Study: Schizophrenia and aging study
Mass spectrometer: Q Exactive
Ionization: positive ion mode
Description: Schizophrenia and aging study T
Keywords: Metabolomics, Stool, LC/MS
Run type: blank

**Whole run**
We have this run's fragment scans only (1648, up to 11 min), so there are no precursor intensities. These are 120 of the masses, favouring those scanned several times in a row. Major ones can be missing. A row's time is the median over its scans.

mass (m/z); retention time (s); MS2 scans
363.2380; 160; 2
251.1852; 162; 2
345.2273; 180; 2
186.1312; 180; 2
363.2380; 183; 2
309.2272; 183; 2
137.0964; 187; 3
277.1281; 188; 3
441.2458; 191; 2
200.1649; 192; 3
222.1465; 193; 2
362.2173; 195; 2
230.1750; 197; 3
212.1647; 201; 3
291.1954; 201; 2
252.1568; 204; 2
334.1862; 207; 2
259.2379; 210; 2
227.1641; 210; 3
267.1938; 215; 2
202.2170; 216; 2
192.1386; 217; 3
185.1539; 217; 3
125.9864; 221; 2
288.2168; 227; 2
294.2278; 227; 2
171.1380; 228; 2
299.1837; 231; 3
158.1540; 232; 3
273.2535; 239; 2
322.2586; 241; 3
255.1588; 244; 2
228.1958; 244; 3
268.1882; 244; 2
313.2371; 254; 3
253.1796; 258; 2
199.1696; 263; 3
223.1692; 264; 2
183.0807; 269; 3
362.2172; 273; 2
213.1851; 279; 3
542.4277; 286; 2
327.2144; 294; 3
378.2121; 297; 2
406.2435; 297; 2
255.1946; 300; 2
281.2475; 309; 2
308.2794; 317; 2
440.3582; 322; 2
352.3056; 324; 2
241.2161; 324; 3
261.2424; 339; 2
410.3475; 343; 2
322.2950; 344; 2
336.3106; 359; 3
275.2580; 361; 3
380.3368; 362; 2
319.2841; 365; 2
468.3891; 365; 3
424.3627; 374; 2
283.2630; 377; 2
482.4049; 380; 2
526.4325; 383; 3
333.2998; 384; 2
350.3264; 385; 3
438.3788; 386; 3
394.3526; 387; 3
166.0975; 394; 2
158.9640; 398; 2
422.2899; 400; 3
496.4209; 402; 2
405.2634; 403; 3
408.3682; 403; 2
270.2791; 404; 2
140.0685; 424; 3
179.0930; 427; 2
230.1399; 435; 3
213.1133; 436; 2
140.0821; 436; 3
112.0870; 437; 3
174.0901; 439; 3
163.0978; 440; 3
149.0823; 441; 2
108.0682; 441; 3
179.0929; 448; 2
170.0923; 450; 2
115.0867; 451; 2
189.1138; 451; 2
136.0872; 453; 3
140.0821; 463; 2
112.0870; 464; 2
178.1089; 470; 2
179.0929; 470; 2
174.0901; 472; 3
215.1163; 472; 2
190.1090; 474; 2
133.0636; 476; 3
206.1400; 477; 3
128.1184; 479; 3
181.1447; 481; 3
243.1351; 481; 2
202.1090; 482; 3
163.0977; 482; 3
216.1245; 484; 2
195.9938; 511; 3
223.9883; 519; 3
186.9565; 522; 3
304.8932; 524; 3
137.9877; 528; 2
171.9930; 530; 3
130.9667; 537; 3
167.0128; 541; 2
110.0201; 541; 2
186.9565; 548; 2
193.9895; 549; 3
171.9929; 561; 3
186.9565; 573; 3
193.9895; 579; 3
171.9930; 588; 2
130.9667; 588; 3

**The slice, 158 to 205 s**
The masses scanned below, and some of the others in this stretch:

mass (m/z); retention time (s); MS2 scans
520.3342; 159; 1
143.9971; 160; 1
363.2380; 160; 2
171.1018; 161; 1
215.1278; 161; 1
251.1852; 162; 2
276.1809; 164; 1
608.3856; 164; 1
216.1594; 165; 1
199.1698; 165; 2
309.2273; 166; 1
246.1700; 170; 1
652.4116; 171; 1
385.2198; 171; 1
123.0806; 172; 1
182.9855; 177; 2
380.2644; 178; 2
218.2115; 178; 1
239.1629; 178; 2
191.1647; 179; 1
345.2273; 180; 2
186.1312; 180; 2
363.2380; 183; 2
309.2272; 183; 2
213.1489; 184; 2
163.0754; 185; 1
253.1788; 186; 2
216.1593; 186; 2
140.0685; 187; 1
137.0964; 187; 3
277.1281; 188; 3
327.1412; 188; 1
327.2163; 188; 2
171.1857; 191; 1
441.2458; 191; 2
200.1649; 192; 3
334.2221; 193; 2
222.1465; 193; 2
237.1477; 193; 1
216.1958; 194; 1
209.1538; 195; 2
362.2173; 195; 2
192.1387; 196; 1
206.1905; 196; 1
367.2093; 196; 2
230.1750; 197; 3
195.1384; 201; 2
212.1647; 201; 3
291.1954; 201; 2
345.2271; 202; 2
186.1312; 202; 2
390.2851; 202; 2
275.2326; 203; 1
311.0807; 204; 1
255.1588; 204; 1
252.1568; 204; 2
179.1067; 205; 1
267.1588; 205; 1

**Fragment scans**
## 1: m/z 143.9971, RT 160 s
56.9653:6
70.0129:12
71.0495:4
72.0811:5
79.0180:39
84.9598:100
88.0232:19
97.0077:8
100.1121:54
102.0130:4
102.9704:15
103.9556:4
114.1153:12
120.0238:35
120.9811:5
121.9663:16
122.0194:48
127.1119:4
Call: Small ions: 79.0180 C5H3O+. No formula scored well. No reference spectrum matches.

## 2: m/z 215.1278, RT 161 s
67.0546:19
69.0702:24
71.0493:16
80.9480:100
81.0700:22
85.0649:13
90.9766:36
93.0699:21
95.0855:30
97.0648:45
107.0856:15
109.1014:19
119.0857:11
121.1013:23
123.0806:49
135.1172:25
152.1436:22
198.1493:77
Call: Ion formula probably C11H19O4+.
Peaks: 67.0546 C5H7+ (loss of C6H12O4) | 69.0702 C5H9+ (loss of C6H10O4) | 71.0493 C4H7O+ (loss of C7H12O3) | 81.0700 C6H9+ (loss of C5H10O4) | 85.0649 C5H9O+ (loss of C6H10O3) | 93.0699 C7H9+ (loss of C4H10O4) | 95.0855 C7H11+ (loss of C4H8O4) | 97.0648 C6H9O+ (loss of C5H10O3) | 107.0856 C8H11+ (loss of C3H8O4) | 109.1014 C8H13+ (loss of C3H6O4) | 119.0857 C9H11+ | 121.1013 C9H13+ (loss of C2H6O4) | 123.0806 C8H11O+ (loss of C3H8O3) | 135.1172 C10H15+ (loss of CH4O4)

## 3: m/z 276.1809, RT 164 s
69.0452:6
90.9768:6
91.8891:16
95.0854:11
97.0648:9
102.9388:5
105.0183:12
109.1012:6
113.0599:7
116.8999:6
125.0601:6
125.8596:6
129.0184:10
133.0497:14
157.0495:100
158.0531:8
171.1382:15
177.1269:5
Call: Ion formula probably C13H26NO5+. Some main peaks are unassigned, so the spectrum may be mixed.

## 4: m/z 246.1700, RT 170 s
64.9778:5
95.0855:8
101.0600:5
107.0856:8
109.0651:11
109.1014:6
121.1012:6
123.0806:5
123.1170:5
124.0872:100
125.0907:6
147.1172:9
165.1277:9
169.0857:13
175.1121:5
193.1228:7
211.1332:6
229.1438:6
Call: Likely formula C12H20O4 ([M+NH4]+, ion C12H24NO4+).

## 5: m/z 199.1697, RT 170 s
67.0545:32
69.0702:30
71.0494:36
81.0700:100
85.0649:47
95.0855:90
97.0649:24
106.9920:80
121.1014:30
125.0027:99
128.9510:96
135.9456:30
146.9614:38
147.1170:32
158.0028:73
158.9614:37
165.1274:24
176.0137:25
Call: Likely formula C12H22O2 ([M+H]+, ion C12H23O2+).
Peaks: 67.0545 C5H7+ (loss of C7H16O2) | 69.0702 C5H9+ (loss of C7H14O2) | 71.0494 C4H7O+ (loss of C8H16O) | 81.0700 C6H9+ (loss of C6H14O2) | 85.0649 C5H9O+ (loss of C7H14O) | 95.0855 C7H11+ (loss of C5H12O2) | 97.0649 C6H9O+ (loss of C6H14O) | 121.1014 C9H13+ | 147.1170 C11H15+ | 165.1274 C11H17O+

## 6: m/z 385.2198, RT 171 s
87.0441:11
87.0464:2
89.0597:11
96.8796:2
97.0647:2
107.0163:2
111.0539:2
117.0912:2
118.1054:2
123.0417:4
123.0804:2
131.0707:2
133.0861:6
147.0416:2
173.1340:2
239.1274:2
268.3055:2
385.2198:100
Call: Ion formula probably C18H34NaO7+. This ion alone may not settle the call.
Peaks: 87.0441 C4H7O2+ | 89.0597 C4H9O2+ | 97.0647 C6H9O+ | 117.0912 C6H13O2+ | 123.0417 C5H8NaO2+ | 123.0804 C8H11O+ | 131.0707 C6H11O3+ | 133.0861 C6H13O3+ | 385.2198 C18H34NaO7+ precursor

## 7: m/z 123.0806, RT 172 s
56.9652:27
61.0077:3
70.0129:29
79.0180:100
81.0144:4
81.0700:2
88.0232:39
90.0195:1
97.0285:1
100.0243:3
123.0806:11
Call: Likely formula C8H10O ([M+H]+, ion C8H11O+).
Peaks: 79.0180 C5H3O+ (loss of C3H8) | 123.0806 C8H11O+ precursor

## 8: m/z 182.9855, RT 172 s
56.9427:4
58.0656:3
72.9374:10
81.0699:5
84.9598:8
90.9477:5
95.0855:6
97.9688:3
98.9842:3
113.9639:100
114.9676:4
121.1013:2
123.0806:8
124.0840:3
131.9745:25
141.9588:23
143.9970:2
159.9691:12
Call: Reads as inorganic or metal-containing ion.

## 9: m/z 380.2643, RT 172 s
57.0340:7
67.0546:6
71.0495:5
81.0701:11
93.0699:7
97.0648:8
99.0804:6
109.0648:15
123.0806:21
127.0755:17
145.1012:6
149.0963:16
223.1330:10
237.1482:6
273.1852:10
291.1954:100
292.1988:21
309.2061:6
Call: Likely formula C18H34O7 ([M+NH4]+, ion C18H38NO7+).
Peaks: 57.0340 C3H5O+ | 67.0546 C5H7+ | 71.0495 C4H7O+ | 81.0701 C6H9+ | 93.0699 C7H9+ | 97.0648 C6H9O+ | 99.0804 C6H11O+ | 109.0648 C7H9O+ | 123.0806 C8H11O+ | 127.0755 C7H11O2+ | 145.1012 C11H13+ | 149.0963 C10H13O+ | 291.1954 C18H27O3+ | 309.2061 C18H29O4+

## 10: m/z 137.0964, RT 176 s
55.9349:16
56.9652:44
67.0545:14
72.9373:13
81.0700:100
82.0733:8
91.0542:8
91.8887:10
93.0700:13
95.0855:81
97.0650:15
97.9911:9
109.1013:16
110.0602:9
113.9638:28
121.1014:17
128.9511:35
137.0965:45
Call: Likely formula C9H12O ([M+H]+, ion C9H13O+).
Peaks: 67.0545 C5H7+ (loss of C4H6O) | 81.0700 C6H9+ (loss of C3H4O) | 91.0542 C7H7+ (loss of C2H6O) | 93.0700 C7H9+ (loss of C2H4O) | 95.0855 C7H11+ (loss of C2H2O) | 97.0650 C6H9O+ (loss of C3H4) | 109.1013 C8H13+ (loss of CO) | 137.0965 C9H13O+ precursor

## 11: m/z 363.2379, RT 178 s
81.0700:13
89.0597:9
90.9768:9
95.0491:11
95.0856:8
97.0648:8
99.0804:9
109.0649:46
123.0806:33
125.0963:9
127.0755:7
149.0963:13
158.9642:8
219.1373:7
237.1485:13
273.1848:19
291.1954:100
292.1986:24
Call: Likely formula C18H34O7 ([M+H]+, ion C18H35O7+).
Peaks: 81.0700 C6H9+ | 89.0597 C4H9O2+ | 95.0491 C6H7O+ | 95.0856 C7H11+ | 97.0648 C6H9O+ | 99.0804 C6H11O+ | 109.0649 C7H9O+ | 123.0806 C8H11O+ | 125.0963 C8H13O+ | 127.0755 C7H11O2+ | 149.0963 C10H13O+ | 273.1848 C18H25O2+ | 291.1954 C18H27O3+

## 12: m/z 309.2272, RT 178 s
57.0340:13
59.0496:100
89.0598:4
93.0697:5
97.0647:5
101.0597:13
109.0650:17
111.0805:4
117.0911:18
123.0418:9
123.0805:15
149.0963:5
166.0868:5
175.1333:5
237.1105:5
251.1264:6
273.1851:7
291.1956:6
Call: Likely formula C15H32O6 ([M+H]+, ion C15H33O6+).
Peaks: 57.0340 C3H5O+ | 59.0496 C3H7O+ | 89.0598 C4H9O2+ | 93.0697 C7H9+ | 97.0647 C6H9O+ | 101.0597 C5H9O2+ | 109.0650 C7H9O+ | 111.0805 C7H11O+ | 117.0911 C6H13O2+ (loss of C9H20O4) | 123.0805 C8H11O+ | 149.0963 C10H13O+ | 175.1333 C9H19O3+ (loss of C6H14O3)

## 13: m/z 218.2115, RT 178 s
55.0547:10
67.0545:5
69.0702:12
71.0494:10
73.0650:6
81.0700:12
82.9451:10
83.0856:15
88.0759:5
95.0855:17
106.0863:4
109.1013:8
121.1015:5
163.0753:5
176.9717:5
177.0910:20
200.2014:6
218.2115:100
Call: Ion formula probably C12H28NO2+.
Peaks: 55.0547 C4H7+ | 67.0545 C5H7+ | 69.0702 C5H9+ | 71.0494 C4H7O+ | 73.0650 C4H9O+ (loss of C8H19NO) | 81.0700 C6H9+ | 83.0856 C6H11+ | 95.0855 C7H11+ | 109.1013 C8H13+ | 200.2014 C12H26NO+ (loss of H2O) | 218.2115 C12H28NO2+ precursor

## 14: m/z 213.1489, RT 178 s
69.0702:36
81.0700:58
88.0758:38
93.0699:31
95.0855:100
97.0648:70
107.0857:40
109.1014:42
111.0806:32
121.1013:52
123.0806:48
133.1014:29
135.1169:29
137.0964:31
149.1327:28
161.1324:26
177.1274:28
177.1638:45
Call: Composition C12H21O3+; not identified further.
Peaks: 69.0702 C5H9+ (loss of C7H12O3) | 81.0700 C6H9+ (loss of C6H12O3) | 93.0699 C7H9+ (loss of C5H12O3) | 95.0855 C7H11+ (loss of C5H10O3) | 97.0648 C6H9O+ (loss of C6H12O2) | 107.0857 C8H11+ (loss of C4H10O3) | 109.1014 C8H13+ (loss of C4H8O3) | 111.0806 C7H11O+ (loss of C5H10O2) | 121.1013 C9H13+ (loss of C3H8O3) | 123.0806 C8H11O+ (loss of C4H10O2) | 133.1014 C10H13+ | 135.1169 C10H15+ (loss of C2H6O3) | 137.0964 C9H13O+ (loss of C3H8O2) | 149.1327 C11H17+ (loss of CH2O2 + H2O) | 177.1274 C12H17O+ (loss of 2 H2O)

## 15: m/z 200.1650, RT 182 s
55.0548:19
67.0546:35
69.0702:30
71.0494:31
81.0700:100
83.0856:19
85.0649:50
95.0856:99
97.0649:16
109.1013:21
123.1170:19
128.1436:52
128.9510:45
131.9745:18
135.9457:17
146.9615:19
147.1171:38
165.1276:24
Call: Composition C11H22NO2+; not identified further.
Peaks: 55.0548 C4H7+ (loss of C7H15NO2) | 67.0546 C5H7+ (loss of C6H15NO2) | 69.0702 C5H9+ (loss of C6H13NO2) | 71.0494 C4H7O+ (loss of C7H15NO) | 81.0700 C6H9+ (loss of C5H13NO2) | 83.0856 C6H11+ (loss of C5H11NO2) | 85.0649 C5H9O+ (loss of C6H13NO) | 95.0856 C7H11+ (loss of C4H11NO2) | 97.0649 C6H9O+ (loss of C5H13NO) | 109.1013 C8H13+ (loss of C3H9NO2) | 123.1170 C9H15+ (loss of C2H7NO2) | 147.1171 C11H15+ (loss of 2 H2O + NH3) | 165.1276 C11H17O+ (loss of H2O + NH3)

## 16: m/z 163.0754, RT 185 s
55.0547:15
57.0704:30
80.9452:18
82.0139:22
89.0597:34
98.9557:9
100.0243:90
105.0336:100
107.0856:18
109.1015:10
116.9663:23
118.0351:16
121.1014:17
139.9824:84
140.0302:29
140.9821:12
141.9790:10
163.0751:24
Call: Composition C10H11O2+; not identified further. Some main peaks are unassigned, so the spectrum may be mixed.

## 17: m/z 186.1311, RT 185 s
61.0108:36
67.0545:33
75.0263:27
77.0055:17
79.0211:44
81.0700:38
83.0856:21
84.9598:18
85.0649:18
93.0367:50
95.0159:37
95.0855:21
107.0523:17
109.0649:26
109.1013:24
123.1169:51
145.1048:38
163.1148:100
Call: Small ions: 123.1169 C9H15+, 109.1013 C8H13+, 95.0855 C7H11+, 83.0856 C6H11+, 81.0700 C6H9+, 67.0545 C5H7+. No formula scored well. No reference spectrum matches.

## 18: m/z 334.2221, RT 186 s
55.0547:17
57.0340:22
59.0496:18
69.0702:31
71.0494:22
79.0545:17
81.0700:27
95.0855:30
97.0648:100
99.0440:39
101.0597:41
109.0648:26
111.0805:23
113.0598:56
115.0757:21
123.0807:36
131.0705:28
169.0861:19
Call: Composition C16H32NO6+; not identified further.
Peaks: 55.0547 C4H7+ | 57.0340 C3H5O+ | 59.0496 C3H7O+ | 69.0702 C5H9+ | 71.0494 C4H7O+ | 79.0545 C6H7+ | 81.0700 C6H9+ | 95.0855 C7H11+ | 97.0648 C6H9O+ | 99.0440 C5H7O2+ | 101.0597 C5H9O2+ | 109.0648 C7H9O+ | 111.0805 C7H11O+ | 113.0598 C6H9O2+ | 115.0757 C6H11O2+ | 123.0807 C8H11O+ | 131.0705 C6H11O3+ | 169.0861 C9H13O3+

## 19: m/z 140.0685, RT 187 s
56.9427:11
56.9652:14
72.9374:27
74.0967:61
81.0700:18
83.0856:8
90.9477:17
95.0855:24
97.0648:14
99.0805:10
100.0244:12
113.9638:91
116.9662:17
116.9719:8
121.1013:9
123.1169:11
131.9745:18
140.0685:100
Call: Ion formula probably C5H11NNaO2+. The call may need more than this one scan. Some main peaks are unassigned, so the spectrum may be mixed.

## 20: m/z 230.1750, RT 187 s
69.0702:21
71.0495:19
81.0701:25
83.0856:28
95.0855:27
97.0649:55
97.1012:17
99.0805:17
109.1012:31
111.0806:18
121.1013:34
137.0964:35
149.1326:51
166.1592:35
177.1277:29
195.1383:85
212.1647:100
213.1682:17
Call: Composition C12H24NO3+; not identified further.
Peaks: 69.0702 C5H9+ (loss of C7H15NO3) | 71.0495 C4H7O+ (loss of C8H17NO2) | 81.0701 C6H9+ (loss of C6H15NO3) | 83.0856 C6H11+ (loss of C6H13NO3) | 95.0855 C7H11+ (loss of C5H13NO3) | 97.0649 C6H9O+ (loss of C6H15NO2) | 97.1012 C7H13+ (loss of C5H11NO3) | 99.0805 C6H11O+ (loss of C6H13NO2) | 109.1012 C8H13+ (loss of C4H11NO3) | 111.0806 C7H11O+ (loss of C5H13NO2) | 121.1013 C9H13+ | 137.0964 C9H13O+ | 149.1326 C11H17+ | 166.1592 C11H20N+ (loss of CH2O2 + H2O) | 177.1277 C12H17O+ (loss of 2 H2O + NH3) | 195.1383 C12H19O2+ (loss of H2O + NH3) | 212.1647 C12H22NO2+ (loss of H2O)

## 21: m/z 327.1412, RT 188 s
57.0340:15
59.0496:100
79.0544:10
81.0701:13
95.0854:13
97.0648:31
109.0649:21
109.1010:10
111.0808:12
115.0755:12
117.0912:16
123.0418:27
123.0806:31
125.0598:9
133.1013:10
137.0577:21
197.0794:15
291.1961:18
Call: Ion formula probably C14H24NaO7+. The call may need more than this one scan.
Peaks: 57.0340 C3H5O+ | 59.0496 C3H7O+ | 79.0544 C6H7+ | 81.0701 C6H9+ | 95.0854 C7H11+ | 97.0648 C6H9O+ | 109.0649 C7H9O+ | 109.1010 C8H13+ | 111.0808 C7H11O+ | 115.0755 C6H11O2+ | 117.0912 C6H13O2+ | 123.0418 C5H8NaO2+ | 123.0806 C8H11O+ | 125.0598 C7H9O2+ | 133.1013 C10H13+ | 137.0577 C6H10NaO2+ (loss of C8H14O5) | 197.0794 C8H14NaO4+ (loss of C6H10O3)

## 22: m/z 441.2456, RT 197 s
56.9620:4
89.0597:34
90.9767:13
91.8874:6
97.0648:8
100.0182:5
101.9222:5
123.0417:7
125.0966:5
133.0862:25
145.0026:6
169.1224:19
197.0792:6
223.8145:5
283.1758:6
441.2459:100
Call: Small ions: 169.1224 C10H17O2+, 133.0862 C6H13O3+, 125.0966 C8H13O+, 97.0648 C6H9O+, 89.0597 C4H9O2+. Ranked ion formulas (unconfirmed): C21H38NaO8+ 0.45. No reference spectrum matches.

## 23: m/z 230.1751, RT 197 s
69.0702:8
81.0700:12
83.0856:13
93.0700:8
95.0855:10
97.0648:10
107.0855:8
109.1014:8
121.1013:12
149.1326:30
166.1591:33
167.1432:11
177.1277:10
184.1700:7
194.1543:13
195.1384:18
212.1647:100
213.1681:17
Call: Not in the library, but it fragments like Dodecanedioic acid (O=C(O)CCCCCCCCCCC(=O)O) offset by -0.9840 = +HN -O. (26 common, 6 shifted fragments) That gives C12H23NO3 ([M+H]+). Treat the relationship as a lead only.
Peaks: 69.0702 C5H9+ (loss of C7H15NO3) | 81.0700 C6H9+ (loss of C6H15NO3) | 83.0856 C6H11+ (loss of C6H13NO3) | 93.0700 C7H9+ | 95.0855 C7H11+ (loss of C5H13NO3) | 97.0648 C6H9O+ (loss of C6H15NO2) | 107.0855 C8H11+ | 109.1014 C8H13+ (loss of C4H11NO3) | 121.1013 C9H13+ | 149.1326 C11H17+ | 166.1591 C11H20N+ (loss of CH2O2 + H2O) | 167.1432 C11H19O+ (loss of CH5NO2) | 177.1277 C12H17O+ (loss of 2 H2O + NH3) | 184.1700 C11H22NO+ (loss of CH2O2) | 194.1543 C12H20NO+ (loss of 2 H2O) | 195.1384 C12H19O2+ (loss of H2O + NH3) | 212.1647 C12H22NO2+ (loss of H2O)

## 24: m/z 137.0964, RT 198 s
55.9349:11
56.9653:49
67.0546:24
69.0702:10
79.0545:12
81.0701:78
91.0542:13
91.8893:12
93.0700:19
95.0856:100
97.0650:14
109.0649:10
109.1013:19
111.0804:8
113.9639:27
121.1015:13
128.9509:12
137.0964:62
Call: Composition C9H13O+; not identified further.
Peaks: 67.0546 C5H7+ (loss of C4H6O) | 69.0702 C5H9+ (loss of C4H4O) | 79.0545 C6H7+ (loss of C3H6O) | 81.0701 C6H9+ (loss of C3H4O) | 91.0542 C7H7+ (loss of C2H6O) | 93.0700 C7H9+ (loss of C2H4O) | 95.0856 C7H11+ (loss of C2H2O) | 97.0650 C6H9O+ (loss of C3H4) | 109.0649 C7H9O+ (loss of C2H4) | 109.1013 C8H13+ (loss of CO) | 111.0804 C7H11O+ (loss of C2H2) | 137.0964 C9H13O+ precursor

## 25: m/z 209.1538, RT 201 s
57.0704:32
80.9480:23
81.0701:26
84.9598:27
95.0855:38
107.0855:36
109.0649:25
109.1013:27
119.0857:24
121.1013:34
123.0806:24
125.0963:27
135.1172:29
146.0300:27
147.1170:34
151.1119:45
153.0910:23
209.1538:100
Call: Composition C13H21O2+; not identified further.
Peaks: 57.0704 C4H9+ (loss of C9H12O2) | 81.0701 C6H9+ (loss of C7H12O2) | 95.0855 C7H11+ (loss of C6H10O2) | 107.0855 C8H11+ (loss of C5H10O2) | 109.0649 C7H9O+ (loss of C6H12O) | 109.1013 C8H13+ (loss of C5H8O2) | 119.0857 C9H11+ (loss of C4H10O2) | 121.1013 C9H13+ (loss of C4H8O2) | 123.0806 C8H11O+ (loss of C5H10O) | 125.0963 C8H13O+ (loss of C5H8O) | 135.1172 C10H15+ (loss of C3H6O2) | 147.1170 C11H15+ (loss of C2H6O2) | 151.1119 C10H15O+ (loss of C3H6O) | 153.0910 C9H13O2+ (loss of C4H8) | 209.1538 C13H21O2+ precursor

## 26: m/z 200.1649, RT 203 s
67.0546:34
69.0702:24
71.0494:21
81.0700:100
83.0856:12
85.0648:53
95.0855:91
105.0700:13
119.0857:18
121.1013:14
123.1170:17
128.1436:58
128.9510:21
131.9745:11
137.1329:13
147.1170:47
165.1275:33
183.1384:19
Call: Composition C11H22NO2+; not identified further.
Peaks: 67.0546 C5H7+ (loss of C6H15NO2) | 69.0702 C5H9+ (loss of C6H13NO2) | 71.0494 C4H7O+ (loss of C7H15NO) | 81.0700 C6H9+ (loss of C5H13NO2) | 83.0856 C6H11+ (loss of C5H11NO2) | 85.0648 C5H9O+ (loss of C6H13NO) | 95.0855 C7H11+ (loss of C4H11NO2) | 105.0700 C8H9+ | 119.0857 C9H11+ | 121.1013 C9H13+ | 123.1170 C9H15+ (loss of C2H7NO2) | 137.1329 C10H17+ (loss of CH5NO2) | 147.1170 C11H15+ (loss of 2 H2O + NH3) | 165.1275 C11H17O+ (loss of H2O + NH3) | 183.1384 C11H19O2+ (loss of NH3)

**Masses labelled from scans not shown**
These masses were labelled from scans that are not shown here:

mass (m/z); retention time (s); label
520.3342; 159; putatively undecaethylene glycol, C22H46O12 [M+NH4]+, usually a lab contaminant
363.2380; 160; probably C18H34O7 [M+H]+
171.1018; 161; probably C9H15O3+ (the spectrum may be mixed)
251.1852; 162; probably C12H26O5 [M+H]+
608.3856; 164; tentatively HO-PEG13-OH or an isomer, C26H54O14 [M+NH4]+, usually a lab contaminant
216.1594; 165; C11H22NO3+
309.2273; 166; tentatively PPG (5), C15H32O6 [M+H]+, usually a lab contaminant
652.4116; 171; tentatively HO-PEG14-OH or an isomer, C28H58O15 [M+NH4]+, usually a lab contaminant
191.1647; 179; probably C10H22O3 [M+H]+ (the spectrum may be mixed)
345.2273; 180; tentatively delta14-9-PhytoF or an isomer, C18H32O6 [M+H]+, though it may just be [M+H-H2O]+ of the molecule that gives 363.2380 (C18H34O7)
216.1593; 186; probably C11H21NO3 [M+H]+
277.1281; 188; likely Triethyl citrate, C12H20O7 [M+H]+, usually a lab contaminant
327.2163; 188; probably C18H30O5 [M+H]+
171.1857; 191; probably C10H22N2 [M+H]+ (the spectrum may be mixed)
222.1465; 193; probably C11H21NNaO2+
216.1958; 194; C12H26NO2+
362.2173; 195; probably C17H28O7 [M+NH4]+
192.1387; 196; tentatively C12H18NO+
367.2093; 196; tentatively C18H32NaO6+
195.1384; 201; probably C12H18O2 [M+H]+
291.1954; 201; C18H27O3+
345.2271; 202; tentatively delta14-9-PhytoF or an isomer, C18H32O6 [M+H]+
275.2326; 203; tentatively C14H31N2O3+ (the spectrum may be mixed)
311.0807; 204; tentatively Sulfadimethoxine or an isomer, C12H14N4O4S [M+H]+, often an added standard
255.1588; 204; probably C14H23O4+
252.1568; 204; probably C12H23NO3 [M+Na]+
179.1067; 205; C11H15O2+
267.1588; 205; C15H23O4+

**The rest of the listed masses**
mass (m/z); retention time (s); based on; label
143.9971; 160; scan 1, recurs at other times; unknown (perhaps background, or a peak's tail)
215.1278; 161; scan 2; tentatively C11H19O4+
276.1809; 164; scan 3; tentatively C13H26NO5+ (the spectrum may be mixed)
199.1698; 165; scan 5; probably C12H22O2 [M+H]+
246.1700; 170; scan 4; probably C12H20O4 [M+NH4]+
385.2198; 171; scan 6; tentatively C18H34NaO7+
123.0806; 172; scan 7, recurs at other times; probably C8H10O [M+H]+ (perhaps background, or a peak's tail)
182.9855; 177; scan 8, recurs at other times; probably an inorganic or metal-containing ion (perhaps background, or a peak's tail)
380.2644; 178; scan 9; probably C18H34O7 [M+NH4]+
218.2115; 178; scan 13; tentatively C12H28NO2+
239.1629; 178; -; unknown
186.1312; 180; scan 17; unknown
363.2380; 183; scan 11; probably C18H34O7 [M+H]+
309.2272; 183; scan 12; probably C15H32O6 [M+H]+
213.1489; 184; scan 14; C12H21O3+
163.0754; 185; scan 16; probably C10H11O2+ (the spectrum may be mixed)
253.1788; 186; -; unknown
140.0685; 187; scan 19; tentatively C5H11NNaO2+ (the spectrum may be mixed)
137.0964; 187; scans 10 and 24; probably C9H12O [M+H]+
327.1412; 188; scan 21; tentatively C14H24NaO7+
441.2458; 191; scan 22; unknown
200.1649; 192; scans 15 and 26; C11H22NO2+
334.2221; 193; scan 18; C16H32NO6+
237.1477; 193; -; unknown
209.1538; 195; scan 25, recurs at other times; C13H21O2+ (perhaps background, or a peak's tail)
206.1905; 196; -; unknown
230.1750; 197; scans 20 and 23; probably C12H23NO3 [M+H]+
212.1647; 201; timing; probably [M+H-H2O]+ of the molecule that gives 230.1750 (C12H23NO3)
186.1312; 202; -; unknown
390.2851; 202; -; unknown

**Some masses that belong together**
- At 197 s, 2 masses probably come from one molecule, C12H23NO3: 230.1750 [M+H]+ and 212.1647 [M+H-H2O]+.